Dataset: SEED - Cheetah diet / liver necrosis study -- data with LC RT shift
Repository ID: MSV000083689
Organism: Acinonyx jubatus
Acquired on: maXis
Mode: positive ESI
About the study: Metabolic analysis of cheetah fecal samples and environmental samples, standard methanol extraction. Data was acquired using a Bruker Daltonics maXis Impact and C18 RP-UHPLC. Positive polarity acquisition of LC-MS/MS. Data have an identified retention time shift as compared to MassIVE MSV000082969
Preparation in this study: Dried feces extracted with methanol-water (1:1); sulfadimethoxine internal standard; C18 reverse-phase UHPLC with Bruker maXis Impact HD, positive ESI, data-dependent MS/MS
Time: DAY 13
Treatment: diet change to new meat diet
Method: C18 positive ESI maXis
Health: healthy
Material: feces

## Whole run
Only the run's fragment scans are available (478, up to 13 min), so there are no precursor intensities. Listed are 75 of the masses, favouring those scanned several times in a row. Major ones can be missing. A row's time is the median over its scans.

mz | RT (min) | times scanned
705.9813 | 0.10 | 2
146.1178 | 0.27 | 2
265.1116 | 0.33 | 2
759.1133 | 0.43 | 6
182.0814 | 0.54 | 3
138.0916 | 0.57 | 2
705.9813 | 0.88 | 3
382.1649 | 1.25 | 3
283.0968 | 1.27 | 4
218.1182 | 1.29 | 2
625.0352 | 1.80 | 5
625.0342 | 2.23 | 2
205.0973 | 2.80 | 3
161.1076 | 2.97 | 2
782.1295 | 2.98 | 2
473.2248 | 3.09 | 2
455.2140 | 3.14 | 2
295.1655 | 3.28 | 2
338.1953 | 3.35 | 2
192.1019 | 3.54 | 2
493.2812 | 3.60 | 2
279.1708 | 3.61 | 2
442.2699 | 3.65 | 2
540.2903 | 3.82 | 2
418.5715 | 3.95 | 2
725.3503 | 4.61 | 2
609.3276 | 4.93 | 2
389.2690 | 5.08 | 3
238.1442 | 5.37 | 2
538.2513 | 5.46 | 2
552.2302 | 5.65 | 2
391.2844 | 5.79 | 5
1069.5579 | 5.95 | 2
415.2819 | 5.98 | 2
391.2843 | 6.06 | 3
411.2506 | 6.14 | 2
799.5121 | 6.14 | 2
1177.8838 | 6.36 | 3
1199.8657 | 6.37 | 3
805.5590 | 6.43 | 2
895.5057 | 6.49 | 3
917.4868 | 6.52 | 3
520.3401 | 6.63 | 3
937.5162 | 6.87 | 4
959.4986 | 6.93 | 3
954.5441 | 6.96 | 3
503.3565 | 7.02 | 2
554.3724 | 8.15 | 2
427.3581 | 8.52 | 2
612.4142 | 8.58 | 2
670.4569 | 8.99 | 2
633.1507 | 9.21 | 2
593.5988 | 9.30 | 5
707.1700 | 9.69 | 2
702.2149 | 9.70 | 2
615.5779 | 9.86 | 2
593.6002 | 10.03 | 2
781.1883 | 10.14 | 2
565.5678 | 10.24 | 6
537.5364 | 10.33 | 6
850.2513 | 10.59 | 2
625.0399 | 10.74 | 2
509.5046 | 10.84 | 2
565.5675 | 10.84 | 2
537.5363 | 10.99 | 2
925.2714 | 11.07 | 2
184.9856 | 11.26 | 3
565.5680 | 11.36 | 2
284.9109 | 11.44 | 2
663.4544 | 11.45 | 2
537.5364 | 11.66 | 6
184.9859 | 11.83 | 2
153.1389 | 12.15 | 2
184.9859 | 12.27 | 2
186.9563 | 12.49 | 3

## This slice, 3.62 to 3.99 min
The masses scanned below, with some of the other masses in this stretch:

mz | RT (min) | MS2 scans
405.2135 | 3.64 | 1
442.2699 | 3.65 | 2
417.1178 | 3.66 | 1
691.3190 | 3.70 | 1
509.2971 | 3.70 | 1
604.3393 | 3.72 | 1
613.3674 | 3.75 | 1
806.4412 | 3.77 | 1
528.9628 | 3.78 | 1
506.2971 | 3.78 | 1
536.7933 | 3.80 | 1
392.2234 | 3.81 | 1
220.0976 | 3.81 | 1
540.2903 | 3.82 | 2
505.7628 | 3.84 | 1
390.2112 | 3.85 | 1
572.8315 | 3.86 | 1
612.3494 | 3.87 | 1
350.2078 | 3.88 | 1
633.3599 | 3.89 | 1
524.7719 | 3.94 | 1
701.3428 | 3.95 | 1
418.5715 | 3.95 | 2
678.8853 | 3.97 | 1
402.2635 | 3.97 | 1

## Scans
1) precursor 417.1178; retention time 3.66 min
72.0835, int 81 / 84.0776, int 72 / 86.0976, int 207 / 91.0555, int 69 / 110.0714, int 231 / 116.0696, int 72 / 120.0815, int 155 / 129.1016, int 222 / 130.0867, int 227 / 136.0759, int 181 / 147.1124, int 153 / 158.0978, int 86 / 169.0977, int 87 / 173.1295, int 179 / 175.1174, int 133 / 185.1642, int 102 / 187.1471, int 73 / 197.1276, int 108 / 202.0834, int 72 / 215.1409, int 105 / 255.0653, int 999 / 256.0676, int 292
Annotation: Precursor loses C6H10O5 to 255.0653. Fragments with one fitting formula: 169.0977 C8H13N2O2+, 147.1124 C6H15N2O2+, 136.0759 C8H10NO+, 130.0867 C6H12NO2+, 120.0815 C8H10N+, 110.0714 C5H8N3+. Commonly read as 136.0759 (tyrosine immonium), 120.0815 (phenylalanine immonium), 110.0714 (histidine immonium), though other structures fit.

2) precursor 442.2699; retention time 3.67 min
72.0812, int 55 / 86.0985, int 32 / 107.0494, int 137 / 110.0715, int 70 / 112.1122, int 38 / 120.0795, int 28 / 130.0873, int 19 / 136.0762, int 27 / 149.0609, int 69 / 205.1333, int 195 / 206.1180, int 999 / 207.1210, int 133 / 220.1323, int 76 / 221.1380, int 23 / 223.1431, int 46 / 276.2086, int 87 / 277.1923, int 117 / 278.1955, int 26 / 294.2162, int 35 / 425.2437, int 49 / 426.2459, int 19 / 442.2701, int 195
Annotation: Likely formula C25H35N3O4 ([M+H]+, ion C25H36N3O4+). Likely class: Phenols.
Candidates for C25H35N3O4 [M+H]+, with the chance of each: O=C(CCc1ccc(O)cc1)NCCCCNCCCNC(=O)CCc1ccc(O)cc1 (in silico), p=0.09; NCCCCN(CCCNC(=O)CCc1ccc(O)cc1)C(=O)CCc1ccc(O)cc1 (in silico), p=0.08; something else, p=0.83
Peaks: 442.2701: C25H36N3O4+ precursor; 425.2437: C25H33N2O4+ loss of NH3; 277.1923: C16H25N2O2+ loss of C9H11NO2; 206.1180: C12H16NO2+; 205.1333: C12H17N2O+; 149.0609: C9H9O2+; 110.0715: C5H8N3+; 107.0494: C7H7O+; 72.0812: C4H10N+

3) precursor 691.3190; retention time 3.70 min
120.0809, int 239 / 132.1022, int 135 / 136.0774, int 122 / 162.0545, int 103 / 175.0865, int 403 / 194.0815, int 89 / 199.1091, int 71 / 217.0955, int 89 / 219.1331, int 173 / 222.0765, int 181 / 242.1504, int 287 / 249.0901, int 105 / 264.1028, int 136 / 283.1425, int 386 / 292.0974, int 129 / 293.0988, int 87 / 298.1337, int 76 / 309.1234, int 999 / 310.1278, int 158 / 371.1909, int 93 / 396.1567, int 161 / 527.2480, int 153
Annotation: Ion formula probably C33H47N4O12+.
Peaks: 396.1567: C21H22N3O5+; 371.1909: C15H31O10+; 309.1234: C18H17N2O3+; 298.1337: C20H16N3+; 293.0988: C10H17N2O8+; 292.0974: C18H14NO3+; 283.1425: C14H21NO5+•; 264.1028: C17H14NO2+; 249.0901: C15H11N3O+•; 242.1504: C11H20N3O3+; 222.0765: C11H12NO4+; 199.1091: C9H15N2O3+; 194.0815: C10H12NO3+; 175.0865: C10H11N2O+; 162.0545: C9H8NO2+; 132.1022: C6H14NO2+; 120.0809: C8H10N+

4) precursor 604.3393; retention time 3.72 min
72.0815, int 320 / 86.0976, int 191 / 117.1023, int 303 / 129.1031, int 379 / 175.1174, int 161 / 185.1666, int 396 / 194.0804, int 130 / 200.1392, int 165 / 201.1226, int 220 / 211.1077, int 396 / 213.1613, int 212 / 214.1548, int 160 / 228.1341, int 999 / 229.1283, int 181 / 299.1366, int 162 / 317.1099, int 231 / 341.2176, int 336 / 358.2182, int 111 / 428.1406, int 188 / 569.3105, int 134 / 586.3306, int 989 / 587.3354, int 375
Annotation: Precursor loses H2O to 586.3306. Fragments with one fitting formula: 129.1031 C6H13N2O+, 117.1023 C5H13N2O+, 72.0815 C4H10N+.

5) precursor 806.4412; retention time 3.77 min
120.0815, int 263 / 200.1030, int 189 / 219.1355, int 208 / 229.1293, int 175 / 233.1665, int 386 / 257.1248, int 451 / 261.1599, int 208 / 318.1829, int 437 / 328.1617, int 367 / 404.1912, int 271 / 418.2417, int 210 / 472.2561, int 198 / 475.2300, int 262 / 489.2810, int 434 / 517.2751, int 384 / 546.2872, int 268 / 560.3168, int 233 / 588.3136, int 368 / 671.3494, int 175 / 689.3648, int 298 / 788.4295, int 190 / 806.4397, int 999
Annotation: Likely formula C37H59N9O11 ([M+H]+, ion C37H60N9O11+).
Peaks: 806.4397: C37H60N9O11+ precursor; 788.4295: C37H58N9O10+ loss of H2O; 671.3494: C29H49N7O11+•; 318.1829: C17H24N3O3+; 261.1599: C15H21N2O2+; 229.1293: C9H17N4O3+; 219.1355: C10H15N6+; 200.1030: C8H14N3O3+; 120.0815: C8H10N+

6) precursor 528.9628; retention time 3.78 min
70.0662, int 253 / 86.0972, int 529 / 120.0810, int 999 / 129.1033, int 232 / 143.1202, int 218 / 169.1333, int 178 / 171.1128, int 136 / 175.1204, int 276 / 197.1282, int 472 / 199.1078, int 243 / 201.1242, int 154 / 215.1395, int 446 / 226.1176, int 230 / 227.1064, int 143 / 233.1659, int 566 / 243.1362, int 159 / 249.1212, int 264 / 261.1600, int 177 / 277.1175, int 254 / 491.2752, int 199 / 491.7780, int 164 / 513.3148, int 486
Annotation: Fragments with one fitting formula: 120.0810 C8H10N+, 86.0972 C5H12N+. Commonly read as 120.0810 (phenylalanine immonium), 86.0972 (leucine or isoleucine immonium), though other structures fit.

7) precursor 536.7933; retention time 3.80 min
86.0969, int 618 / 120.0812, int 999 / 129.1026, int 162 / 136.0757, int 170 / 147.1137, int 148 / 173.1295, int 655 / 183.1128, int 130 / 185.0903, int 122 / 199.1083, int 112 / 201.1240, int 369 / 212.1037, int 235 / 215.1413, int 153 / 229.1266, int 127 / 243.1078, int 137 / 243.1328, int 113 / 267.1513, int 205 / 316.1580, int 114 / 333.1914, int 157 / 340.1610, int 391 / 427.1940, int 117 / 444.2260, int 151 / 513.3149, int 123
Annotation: Fragments with one fitting formula: 129.1026 C6H13N2O+, 120.0812 C8H10N+, 86.0969 C5H12N+. Commonly read as 120.0812 (phenylalanine immonium), 86.0969 (leucine or isoleucine immonium), though other structures fit.

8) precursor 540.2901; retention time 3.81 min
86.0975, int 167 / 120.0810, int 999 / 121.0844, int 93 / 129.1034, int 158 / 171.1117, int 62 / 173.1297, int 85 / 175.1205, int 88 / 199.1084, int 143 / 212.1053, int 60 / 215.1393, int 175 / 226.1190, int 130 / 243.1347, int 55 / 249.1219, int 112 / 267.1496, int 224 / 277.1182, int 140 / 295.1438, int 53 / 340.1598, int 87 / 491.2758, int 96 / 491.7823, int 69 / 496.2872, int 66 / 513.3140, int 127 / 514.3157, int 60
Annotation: Fragments with one fitting formula: 120.0810 C8H10N+. Commonly read as 120.0810 (phenylalanine immonium), though other structures fit.

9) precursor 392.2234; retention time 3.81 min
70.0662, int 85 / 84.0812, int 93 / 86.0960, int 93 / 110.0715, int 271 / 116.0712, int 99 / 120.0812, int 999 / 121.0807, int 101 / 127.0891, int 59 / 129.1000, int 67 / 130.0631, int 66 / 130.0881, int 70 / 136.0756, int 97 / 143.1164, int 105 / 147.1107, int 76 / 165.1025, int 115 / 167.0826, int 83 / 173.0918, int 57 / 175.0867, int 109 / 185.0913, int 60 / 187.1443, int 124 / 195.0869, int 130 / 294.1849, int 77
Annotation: Fragments with one fitting formula: 173.0918 C7H13N2O3+, 165.1025 C9H13N2O+, 120.0812 C8H10N+, 116.0712 C5H10NO2+, 110.0715 C5H8N3+, 86.0960 C5H12N+, 84.0812 C5H10N+. Commonly read as 120.0812 (phenylalanine immonium), 110.0715 (histidine immonium), though other structures fit.

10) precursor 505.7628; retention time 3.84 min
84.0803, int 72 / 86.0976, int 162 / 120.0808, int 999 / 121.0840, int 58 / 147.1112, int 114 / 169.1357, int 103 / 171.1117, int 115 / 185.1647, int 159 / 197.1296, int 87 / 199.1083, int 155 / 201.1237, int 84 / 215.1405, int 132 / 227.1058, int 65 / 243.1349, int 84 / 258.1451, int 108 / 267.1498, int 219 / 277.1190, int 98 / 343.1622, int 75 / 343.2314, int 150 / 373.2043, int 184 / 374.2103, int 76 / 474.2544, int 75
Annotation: Fragments with one fitting formula: 120.0808 C8H10N+, 84.0803 C5H10N+. Commonly read as 120.0808 (phenylalanine immonium), though other structures fit.

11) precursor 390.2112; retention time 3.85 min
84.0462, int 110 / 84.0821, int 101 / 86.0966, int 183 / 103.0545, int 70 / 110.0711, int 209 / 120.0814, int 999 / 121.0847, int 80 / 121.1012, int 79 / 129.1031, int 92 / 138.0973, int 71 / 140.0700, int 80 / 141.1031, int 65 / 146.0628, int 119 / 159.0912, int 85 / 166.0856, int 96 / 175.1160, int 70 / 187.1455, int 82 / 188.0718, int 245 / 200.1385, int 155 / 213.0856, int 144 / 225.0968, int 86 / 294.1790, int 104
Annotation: Fragments with one fitting formula: 141.1031 C7H13N2O+, 129.1031 C6H13N2O+, 121.1012 C9H13+, 120.0814 C8H10N+, 110.0711 C5H8N3+, 103.0545 C8H7+, 86.0966 C5H12N+. Commonly read as 120.0814 (phenylalanine immonium), 110.0711 (histidine immonium), 86.0966 (leucine or isoleucine immonium), though other structures fit.

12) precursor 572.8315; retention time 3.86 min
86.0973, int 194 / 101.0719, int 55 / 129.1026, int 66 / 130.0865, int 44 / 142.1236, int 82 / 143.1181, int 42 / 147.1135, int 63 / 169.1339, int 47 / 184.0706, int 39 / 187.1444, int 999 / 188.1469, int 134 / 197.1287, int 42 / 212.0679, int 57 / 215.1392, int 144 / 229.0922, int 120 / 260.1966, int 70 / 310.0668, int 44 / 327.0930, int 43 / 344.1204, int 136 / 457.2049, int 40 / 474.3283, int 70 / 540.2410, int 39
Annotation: Fragments with one fitting formula: 147.1135 C6H15N2O2+, 142.1236 C8H16NO+, 129.1026 C6H13N2O+, 101.0719 C4H9N2O+, 86.0973 C5H12N+.

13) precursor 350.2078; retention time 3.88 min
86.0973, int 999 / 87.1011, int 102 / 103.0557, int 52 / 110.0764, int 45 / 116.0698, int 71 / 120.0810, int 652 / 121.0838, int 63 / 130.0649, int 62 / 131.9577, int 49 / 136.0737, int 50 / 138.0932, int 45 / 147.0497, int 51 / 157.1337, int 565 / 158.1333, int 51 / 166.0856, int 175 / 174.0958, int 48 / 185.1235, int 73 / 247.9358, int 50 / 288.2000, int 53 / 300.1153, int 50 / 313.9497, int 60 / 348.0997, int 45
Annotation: [M+H]+ of C18H27N3O4; a weak lead is Ala-Leu-Phe, CC(C)CC(NC(=O)C(C)N)C(=O)NC(Cc1ccccc1)C(=O)O or something close to it. Likely class: Polypeptides. This scan alone may not settle the call.
Candidates for C18H27N3O4 [M+H]+, with the chance of each: Ala-Leu-Phe, CC(C)CC(NC(=O)C(C)N)C(=O)NC(Cc1ccccc1)C(=O)O, p=0.36; Ala-Ile-Phe, CCC(C)C(NC(=O)C(C)N)C(=O)NC(Cc1ccccc1)C(=O)O, p=0.04; Ala-Phe-Leu, CC(C)CC(NC(=O)C(Cc1ccccc1)NC(=O)C(C)N)C(=O)O, p=0.03; something else, p=0.57
Peaks: 166.0856: C9H12NO2+ loss of C9H16N2O2; 157.1337: C8H17N2O+ loss of C10H11NO3; 130.0649: C9H8N+; 120.0810: C8H10N+; 86.0973: C5H12N+

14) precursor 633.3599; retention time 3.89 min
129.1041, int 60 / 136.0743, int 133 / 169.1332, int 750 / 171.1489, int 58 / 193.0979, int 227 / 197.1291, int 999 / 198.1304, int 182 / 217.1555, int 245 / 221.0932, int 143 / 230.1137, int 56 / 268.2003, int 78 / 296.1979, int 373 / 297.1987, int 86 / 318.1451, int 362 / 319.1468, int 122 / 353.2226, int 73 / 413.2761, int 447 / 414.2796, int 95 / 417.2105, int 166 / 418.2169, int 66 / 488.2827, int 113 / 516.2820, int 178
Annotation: Likely formula C31H48N6O8 ([M+H]+, ion C31H49N6O8+). Likely class: Polypeptides.
Candidates for C31H48N6O8 [M+H]+, with the chance of each: CC(C)C(NC(=O)C(NC(=O)C(NC(=O)C1CCCN1C(=O)C(Cc1ccc(O)cc1)NC(=O)CN)C(C)C)C(C)C)C(=O)O (in silico), p=0.22; something else, p=0.78
Peaks: 516.2820: C26H38N5O6+ loss of C5H11NO2; 417.2105: C16H29N6O7+; 413.2761: C20H37N4O5+; 353.2226: C22H29N2O2+; 318.1451: C16H20N3O4+; 296.1979: C15H26N3O3+; 230.1137: C9H16N3O4+; 221.0932: C11H13N2O3+; 217.1555: C10H21N2O3+; 197.1291: C10H17N2O2+; 193.0979: C10H13N2O2+; 171.1489: C9H19N2O+; 169.1332: C9H17N2O+; 136.0743: C6H8N4+•

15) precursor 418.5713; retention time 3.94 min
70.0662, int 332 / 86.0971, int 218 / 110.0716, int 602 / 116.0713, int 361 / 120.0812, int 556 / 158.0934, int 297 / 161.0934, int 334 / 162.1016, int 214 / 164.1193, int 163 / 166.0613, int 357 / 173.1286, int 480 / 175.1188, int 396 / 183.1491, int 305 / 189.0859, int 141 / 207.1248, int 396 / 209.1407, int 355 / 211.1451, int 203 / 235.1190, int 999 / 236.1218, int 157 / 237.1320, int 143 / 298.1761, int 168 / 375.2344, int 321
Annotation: Fragments with one fitting formula: 120.0812 C8H10N+, 116.0713 C5H10NO2+, 110.0716 C5H8N3+, 86.0971 C5H12N+. Commonly read as 120.0812 (phenylalanine immonium), 110.0716 (histidine immonium), 86.0971 (leucine or isoleucine immonium), though other structures fit.

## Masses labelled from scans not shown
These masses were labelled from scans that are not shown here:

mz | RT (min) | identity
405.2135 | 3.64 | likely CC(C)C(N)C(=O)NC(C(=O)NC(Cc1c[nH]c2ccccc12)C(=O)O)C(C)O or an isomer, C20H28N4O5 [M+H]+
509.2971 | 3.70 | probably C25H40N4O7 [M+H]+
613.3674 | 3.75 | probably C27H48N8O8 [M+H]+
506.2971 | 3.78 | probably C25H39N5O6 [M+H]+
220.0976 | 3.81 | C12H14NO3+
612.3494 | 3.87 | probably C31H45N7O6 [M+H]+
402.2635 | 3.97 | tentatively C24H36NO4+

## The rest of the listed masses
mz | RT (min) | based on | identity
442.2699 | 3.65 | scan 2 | probably C25H35N3O4 [M+H]+
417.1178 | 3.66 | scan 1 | not assigned
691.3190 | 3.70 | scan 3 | tentatively C33H47N4O12+
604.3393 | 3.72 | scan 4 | not assigned
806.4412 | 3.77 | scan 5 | probably C37H59N9O11 [M+H]+
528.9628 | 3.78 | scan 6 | not assigned
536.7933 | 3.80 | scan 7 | not assigned
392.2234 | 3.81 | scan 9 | not assigned
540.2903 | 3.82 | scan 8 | not assigned
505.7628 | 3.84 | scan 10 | not assigned
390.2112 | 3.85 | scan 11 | not assigned
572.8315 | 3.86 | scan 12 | not assigned
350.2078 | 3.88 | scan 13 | tentatively Ala-Leu-Phe or an isomer, C18H27N3O4 [M+H]+
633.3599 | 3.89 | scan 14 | probably C31H48N6O8 [M+H]+
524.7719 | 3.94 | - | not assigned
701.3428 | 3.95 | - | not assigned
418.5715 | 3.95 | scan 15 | not assigned
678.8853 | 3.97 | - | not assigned